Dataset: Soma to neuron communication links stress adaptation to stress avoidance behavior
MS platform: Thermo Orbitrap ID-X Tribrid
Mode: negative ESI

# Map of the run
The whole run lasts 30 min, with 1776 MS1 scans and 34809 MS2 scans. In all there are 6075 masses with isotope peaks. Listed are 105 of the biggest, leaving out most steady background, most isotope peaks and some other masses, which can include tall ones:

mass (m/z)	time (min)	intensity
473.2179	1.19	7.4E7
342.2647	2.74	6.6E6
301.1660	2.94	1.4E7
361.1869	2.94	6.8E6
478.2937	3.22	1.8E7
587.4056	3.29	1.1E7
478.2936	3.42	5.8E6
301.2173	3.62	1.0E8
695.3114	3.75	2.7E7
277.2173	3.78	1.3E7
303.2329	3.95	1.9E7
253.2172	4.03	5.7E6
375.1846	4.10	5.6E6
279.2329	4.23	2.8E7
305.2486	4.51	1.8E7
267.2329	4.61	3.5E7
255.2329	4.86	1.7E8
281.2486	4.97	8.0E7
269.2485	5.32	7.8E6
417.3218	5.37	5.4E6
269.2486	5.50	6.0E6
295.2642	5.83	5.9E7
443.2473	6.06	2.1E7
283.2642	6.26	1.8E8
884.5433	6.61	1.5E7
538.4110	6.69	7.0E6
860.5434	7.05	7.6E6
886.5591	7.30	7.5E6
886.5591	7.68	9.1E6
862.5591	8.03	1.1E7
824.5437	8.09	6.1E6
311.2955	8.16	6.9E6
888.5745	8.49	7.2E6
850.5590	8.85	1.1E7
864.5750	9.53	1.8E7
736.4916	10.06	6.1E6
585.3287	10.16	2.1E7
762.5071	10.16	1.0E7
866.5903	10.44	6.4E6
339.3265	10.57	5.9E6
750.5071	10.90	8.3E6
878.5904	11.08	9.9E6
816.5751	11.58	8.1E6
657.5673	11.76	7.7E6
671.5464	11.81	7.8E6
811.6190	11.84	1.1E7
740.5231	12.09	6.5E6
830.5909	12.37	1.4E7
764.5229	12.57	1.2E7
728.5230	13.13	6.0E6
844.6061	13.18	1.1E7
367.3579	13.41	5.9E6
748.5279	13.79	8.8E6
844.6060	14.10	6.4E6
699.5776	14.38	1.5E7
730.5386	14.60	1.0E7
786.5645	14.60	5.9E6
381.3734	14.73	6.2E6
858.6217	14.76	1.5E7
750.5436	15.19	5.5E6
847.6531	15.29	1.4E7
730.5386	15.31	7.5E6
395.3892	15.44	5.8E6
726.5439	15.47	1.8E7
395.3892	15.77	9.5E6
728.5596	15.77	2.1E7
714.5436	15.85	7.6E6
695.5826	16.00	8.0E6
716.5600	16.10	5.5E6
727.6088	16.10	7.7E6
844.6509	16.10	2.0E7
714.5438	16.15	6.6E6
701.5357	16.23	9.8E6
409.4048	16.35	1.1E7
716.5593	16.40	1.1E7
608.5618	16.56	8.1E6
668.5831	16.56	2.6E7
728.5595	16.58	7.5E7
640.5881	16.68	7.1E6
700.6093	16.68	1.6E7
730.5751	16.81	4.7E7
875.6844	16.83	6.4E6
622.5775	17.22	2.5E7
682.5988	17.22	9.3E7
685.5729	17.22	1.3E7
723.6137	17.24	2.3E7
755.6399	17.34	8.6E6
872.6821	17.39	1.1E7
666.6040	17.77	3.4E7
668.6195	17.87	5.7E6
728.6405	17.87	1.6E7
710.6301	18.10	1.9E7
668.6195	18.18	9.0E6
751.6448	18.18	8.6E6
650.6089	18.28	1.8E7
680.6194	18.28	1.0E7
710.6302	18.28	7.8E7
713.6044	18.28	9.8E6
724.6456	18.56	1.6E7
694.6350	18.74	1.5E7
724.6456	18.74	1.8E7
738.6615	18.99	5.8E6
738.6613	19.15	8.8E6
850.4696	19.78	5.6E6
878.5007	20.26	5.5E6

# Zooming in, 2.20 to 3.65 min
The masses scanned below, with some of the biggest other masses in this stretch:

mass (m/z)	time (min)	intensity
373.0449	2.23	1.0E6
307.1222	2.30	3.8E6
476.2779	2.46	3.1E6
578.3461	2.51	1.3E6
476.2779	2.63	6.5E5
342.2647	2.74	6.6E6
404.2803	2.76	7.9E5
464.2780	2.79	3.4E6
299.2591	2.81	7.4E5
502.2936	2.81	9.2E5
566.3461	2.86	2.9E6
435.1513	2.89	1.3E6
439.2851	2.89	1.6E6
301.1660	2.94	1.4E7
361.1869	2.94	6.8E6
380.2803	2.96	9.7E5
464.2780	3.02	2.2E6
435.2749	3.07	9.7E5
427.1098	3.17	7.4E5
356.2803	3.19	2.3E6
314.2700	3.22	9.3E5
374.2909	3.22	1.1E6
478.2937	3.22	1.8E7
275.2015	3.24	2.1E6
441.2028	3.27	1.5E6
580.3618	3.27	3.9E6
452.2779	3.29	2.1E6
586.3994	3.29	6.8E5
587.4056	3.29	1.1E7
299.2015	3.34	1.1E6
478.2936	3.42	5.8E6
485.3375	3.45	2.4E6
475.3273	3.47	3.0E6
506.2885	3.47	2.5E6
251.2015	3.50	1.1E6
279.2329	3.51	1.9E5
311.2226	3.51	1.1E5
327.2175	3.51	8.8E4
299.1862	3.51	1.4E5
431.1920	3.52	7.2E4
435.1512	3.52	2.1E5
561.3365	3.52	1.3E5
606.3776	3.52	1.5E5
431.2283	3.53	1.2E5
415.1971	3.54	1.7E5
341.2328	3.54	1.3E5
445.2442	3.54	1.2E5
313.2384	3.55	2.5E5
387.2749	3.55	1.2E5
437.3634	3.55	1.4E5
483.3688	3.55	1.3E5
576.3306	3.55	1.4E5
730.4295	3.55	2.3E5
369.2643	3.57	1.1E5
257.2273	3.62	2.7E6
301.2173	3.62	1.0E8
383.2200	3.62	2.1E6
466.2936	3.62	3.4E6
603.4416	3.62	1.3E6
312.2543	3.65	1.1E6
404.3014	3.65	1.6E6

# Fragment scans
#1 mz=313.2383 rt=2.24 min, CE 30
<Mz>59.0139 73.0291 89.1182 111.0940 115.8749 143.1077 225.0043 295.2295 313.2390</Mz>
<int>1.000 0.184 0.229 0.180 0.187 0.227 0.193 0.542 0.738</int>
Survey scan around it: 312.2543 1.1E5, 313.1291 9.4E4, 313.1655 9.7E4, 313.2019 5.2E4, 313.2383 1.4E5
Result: Tentative composition C18H33O4-. The spectrum may be mixed.
Fragment ions: 59.0139 C2H3O2- | 73.0291 C3H5O2- | 143.1077 C8H15O2- | 313.2390 C18H33O4- precursor

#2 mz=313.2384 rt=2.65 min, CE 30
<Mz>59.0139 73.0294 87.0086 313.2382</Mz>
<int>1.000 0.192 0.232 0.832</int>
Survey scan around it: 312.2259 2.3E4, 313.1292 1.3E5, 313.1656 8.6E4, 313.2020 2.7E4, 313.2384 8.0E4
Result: Composition C18H33O4-; not identified further.
Fragment ions: 59.0139 C2H3O2- | 73.0294 C3H5O2- | 87.0086 C3H3O3- | 313.2382 C18H33O4- precursor

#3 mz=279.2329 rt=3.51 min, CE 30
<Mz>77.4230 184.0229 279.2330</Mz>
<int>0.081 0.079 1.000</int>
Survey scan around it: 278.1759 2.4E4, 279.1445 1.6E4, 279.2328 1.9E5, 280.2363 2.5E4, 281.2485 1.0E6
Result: Tentative composition C18H31O2-. This ion alone may not settle the call.

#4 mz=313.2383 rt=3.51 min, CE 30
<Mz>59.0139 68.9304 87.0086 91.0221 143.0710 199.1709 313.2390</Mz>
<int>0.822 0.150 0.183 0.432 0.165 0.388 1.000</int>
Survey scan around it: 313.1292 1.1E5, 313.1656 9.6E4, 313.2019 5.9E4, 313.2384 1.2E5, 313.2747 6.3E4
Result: Tentative composition C18H33O4-. The spectrum may be mixed.
Fragment ions: 59.0139 C2H3O2- | 87.0086 C3H3O3- | 143.0710 C7H11O3- | 199.1709 C12H23O2- | 313.2390 C18H33O4- precursor

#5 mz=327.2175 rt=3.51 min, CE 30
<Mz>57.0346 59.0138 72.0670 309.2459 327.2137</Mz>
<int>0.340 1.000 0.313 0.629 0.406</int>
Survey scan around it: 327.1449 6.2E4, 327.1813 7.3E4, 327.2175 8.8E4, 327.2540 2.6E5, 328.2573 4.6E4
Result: Tentative composition C18H31O5-. This scan alone may not settle the call. The spectrum may be mixed.
Fragment ions: 57.0346 C3H5O- | 59.0138 C2H3O2-

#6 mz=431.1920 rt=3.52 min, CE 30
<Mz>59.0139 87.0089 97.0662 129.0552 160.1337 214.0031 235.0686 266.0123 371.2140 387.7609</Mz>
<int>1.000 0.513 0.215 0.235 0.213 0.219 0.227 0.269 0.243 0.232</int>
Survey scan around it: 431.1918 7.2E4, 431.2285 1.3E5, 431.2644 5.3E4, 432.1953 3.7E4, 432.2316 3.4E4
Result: No confident match or formula. The spectrum may be mixed.

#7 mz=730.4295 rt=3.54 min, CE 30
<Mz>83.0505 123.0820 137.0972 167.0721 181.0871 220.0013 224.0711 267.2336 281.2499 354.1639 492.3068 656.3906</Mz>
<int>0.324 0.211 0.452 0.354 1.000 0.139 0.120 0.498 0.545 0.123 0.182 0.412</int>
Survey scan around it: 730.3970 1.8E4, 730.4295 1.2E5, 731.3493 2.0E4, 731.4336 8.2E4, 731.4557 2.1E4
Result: Tentative composition C37H65NO11P-.
Fragment ions: 83.0505 C5H7O- | 123.0820 C8H11O- | 137.0972 C9H13O- | 167.0721 C9H11O3- | 181.0871 C10H13O3- | 220.0013 C6H7NO6P- | 224.0711 C14H10NO2- | 267.2336 C17H31O2-

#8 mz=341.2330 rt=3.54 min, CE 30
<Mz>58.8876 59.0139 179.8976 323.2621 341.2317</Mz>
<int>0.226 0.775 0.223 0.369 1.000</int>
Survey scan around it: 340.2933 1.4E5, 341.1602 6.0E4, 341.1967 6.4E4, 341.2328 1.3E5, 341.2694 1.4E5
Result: Tentative composition C19H33O5-. The spectrum may be mixed.

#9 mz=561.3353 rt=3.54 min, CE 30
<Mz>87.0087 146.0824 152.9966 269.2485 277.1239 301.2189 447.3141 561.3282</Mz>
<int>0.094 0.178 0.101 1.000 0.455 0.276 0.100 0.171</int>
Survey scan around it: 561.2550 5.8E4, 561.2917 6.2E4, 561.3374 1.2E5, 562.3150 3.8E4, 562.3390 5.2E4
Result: Tentative composition C31H49N2O5S-. The spectrum may be mixed.
Fragment ions: 87.0087 C3H3O3- | 146.0824 C6H12NO3- | 152.9966 C2H5N2O4S- | 269.2485 C17H33O2- | 277.1239 C19H17O2-
Ranked candidates for C31H50N2O5S [M-H]-: CCC=CCC=CCC=CCC=CCC=CCCCC(=O)OCC(C)(C)C(O)C(=O)NCCC(=O)NCCS 0.28 | CCC=CCC=CCC=CCC=CCC=CCCCC(=O)SCCNC(=O)CCNC(=O)C(O)C(C)(C)CO (in silico) 0.07 | none of these 0.65

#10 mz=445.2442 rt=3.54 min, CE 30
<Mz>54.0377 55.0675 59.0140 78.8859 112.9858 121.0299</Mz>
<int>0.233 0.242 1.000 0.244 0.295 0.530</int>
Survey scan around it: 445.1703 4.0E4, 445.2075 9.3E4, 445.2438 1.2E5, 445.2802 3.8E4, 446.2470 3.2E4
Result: Tentative composition C22H37O9-. This scan alone may not settle the call. The spectrum may be mixed.
Fragment ions: 59.0140 C2H3O2- | 121.0299 C7H5O2-

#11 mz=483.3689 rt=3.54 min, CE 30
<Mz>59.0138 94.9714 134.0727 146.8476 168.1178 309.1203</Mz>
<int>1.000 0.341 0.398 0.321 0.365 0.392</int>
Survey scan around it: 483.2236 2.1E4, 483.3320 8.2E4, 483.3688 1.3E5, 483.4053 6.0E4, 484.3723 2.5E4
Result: Tentative composition C28H51O6-. This ion alone may not settle the call. The spectrum may be mixed.

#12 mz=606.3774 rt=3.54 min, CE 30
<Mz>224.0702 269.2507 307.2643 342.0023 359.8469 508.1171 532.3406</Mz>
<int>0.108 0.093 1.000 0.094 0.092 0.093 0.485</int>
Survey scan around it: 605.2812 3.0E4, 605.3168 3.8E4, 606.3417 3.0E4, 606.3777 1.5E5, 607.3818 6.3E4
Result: Tentatively the lipid LPC 20:2 (C28H54NO7P, [M+CH3COO]-).
Fragment ions: 224.0702 C7H15NO5P- | 307.2643 C20H35O2- | 532.3406 C27H51NO7P-

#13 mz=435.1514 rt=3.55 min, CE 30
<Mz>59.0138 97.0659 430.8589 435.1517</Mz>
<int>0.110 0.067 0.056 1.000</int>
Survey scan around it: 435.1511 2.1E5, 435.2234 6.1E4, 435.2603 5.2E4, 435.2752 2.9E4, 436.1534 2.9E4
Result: Tentative composition C18H27O12-. This scan alone may not settle the call.
Fragment ions: 59.0138 C2H3O2- | 97.0659 C6H9O- | 435.1517 C18H27O12- precursor

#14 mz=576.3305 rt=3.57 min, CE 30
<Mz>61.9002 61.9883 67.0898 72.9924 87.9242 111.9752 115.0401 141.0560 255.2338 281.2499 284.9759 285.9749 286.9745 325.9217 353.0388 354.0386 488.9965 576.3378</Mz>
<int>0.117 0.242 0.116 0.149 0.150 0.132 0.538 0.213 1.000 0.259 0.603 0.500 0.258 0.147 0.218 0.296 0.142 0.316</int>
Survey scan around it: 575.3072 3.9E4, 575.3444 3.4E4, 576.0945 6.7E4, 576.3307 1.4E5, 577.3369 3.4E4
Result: Unknown.

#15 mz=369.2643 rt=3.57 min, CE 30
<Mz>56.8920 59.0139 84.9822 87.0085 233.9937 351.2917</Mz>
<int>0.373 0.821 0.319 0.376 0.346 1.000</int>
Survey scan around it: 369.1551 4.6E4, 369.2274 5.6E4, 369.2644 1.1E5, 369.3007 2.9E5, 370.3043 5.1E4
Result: Tentative composition C21H37O5-. This scan alone may not settle the call. The spectrum may be mixed.

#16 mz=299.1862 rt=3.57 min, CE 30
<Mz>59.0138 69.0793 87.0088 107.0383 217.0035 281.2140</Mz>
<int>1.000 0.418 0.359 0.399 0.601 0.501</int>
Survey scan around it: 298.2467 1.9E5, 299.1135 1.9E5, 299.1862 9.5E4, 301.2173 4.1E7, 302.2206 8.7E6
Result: Tentative composition C16H27O5-. The spectrum may be mixed.

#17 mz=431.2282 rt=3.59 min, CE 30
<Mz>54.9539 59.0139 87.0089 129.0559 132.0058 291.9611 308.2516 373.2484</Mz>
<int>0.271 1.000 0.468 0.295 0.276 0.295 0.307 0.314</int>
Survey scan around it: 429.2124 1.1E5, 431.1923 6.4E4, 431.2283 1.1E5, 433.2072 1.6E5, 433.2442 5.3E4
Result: Composition C21H35O9-; not identified further. This scan alone may not settle the call.
Fragment ions: 59.0139 C2H3O2- | 87.0089 C3H3O3- | 129.0559 C6H9O3-

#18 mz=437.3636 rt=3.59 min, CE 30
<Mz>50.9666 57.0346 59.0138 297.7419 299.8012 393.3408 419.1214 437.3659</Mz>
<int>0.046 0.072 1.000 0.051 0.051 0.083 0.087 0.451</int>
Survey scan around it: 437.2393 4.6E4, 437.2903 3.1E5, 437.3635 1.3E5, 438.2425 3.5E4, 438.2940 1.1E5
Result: Tentative composition C27H49O4-. This scan alone may not settle the call. The spectrum may be mixed.
Fragment ions: 57.0346 C3H5O- | 59.0138 C2H3O2- | 437.3659 C27H49O4- precursor

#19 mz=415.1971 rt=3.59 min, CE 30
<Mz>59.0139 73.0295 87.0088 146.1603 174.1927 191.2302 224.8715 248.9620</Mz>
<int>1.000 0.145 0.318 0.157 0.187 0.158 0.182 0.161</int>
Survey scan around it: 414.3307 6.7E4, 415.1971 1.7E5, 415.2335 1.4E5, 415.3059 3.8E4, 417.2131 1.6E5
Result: Composition C20H31O9-; not identified further. This scan alone may not settle the call.
Fragment ions: 59.0139 C2H3O2- | 73.0295 C3H5O2- | 87.0088 C3H3O3-

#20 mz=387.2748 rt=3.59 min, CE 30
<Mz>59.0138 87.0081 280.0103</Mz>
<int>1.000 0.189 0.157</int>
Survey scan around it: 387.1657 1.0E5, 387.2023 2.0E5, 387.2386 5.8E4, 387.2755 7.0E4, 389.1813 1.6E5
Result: Composition C21H39O6-; not identified further.
Fragment ions: 59.0138 C2H3O2- | 87.0081 C3H3O3-

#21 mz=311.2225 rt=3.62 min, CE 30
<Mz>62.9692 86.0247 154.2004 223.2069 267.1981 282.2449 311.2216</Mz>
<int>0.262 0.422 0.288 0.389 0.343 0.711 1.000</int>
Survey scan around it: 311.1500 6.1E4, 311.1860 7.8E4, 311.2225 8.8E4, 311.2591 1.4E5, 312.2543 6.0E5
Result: Tentative composition C18H31O4-. This scan alone may not settle the call. The spectrum may be mixed.

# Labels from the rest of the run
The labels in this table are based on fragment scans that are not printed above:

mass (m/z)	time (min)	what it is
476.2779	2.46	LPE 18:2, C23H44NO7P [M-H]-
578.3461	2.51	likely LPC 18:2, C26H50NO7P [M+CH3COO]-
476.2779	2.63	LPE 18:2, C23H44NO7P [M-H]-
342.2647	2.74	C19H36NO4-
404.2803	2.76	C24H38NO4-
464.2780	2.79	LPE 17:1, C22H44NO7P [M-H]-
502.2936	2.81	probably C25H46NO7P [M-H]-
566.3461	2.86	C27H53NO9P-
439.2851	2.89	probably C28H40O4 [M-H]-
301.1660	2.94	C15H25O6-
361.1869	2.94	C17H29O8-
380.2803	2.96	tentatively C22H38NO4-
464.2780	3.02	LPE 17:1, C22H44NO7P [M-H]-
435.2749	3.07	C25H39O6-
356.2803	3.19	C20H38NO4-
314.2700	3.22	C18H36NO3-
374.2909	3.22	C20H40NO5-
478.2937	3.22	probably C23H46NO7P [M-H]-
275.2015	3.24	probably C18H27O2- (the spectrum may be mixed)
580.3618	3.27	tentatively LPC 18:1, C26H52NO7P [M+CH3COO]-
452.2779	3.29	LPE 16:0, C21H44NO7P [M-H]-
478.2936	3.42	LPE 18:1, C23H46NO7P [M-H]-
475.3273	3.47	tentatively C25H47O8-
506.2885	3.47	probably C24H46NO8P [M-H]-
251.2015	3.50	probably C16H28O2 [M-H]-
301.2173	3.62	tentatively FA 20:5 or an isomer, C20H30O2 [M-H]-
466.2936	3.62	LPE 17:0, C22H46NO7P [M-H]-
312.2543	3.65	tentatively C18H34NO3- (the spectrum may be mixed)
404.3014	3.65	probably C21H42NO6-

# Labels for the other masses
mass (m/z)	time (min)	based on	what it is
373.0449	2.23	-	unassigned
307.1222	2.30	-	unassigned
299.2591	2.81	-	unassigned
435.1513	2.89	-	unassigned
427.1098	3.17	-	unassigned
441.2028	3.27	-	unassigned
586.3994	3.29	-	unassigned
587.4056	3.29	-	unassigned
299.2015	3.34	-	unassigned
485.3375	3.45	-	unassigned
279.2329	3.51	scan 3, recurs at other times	tentatively C18H31O2- (perhaps background, or a peak's tail)
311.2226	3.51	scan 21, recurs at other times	tentatively C18H31O4- (the spectrum may be mixed) (perhaps background, or a peak's tail)
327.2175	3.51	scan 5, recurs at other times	tentatively C18H31O5- (the spectrum may be mixed) (perhaps background, or a peak's tail)
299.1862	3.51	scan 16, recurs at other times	tentatively C16H27O5- (the spectrum may be mixed) (perhaps background, or a peak's tail)
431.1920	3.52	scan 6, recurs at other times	unassigned (perhaps background, or a peak's tail)
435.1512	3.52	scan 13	tentatively C18H27O12-
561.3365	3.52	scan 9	tentatively C31H49N2O5S- (the spectrum may be mixed)
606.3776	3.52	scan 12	tentatively LPC 20:2, C28H54NO7P [M+CH3COO]-
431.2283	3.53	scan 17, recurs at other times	probably C21H35O9- (perhaps background, or a peak's tail)
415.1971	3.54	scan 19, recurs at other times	probably C20H31O9- (perhaps background, or a peak's tail)
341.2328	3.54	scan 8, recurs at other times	tentatively C19H33O5- (the spectrum may be mixed) (perhaps background, or a peak's tail)
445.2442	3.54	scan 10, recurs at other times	tentatively C22H37O9- (the spectrum may be mixed) (perhaps background, or a peak's tail)
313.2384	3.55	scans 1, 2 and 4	tentatively C18H33O4- (the spectrum may be mixed)
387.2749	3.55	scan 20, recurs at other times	C21H39O6- (perhaps background, or a peak's tail)
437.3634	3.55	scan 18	tentatively C27H49O4- (the spectrum may be mixed)
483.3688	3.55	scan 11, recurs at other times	tentatively C28H51O6- (the spectrum may be mixed) (perhaps background, or a peak's tail)
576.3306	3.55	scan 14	unassigned
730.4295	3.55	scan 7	tentatively C37H65NO11P-
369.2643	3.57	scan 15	tentatively C21H37O5- (the spectrum may be mixed)
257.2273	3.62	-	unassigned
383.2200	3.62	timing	probably [M-H+CH3COONa]- of the molecule that gives 301.2173 (tentatively FA 20:5 or an isomer)
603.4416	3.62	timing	probably [2M-H]- of the molecule that gives 301.2173 (tentatively FA 20:5 or an isomer)

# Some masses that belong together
- At 3.62 min, 3 masses probably come from one molecule, tentatively FA 20:5 or an isomer (C20H30O2): 301.2173 [M-H]-, 383.2200 [M-H+CH3COONa]- and 603.4416 [2M-H]-.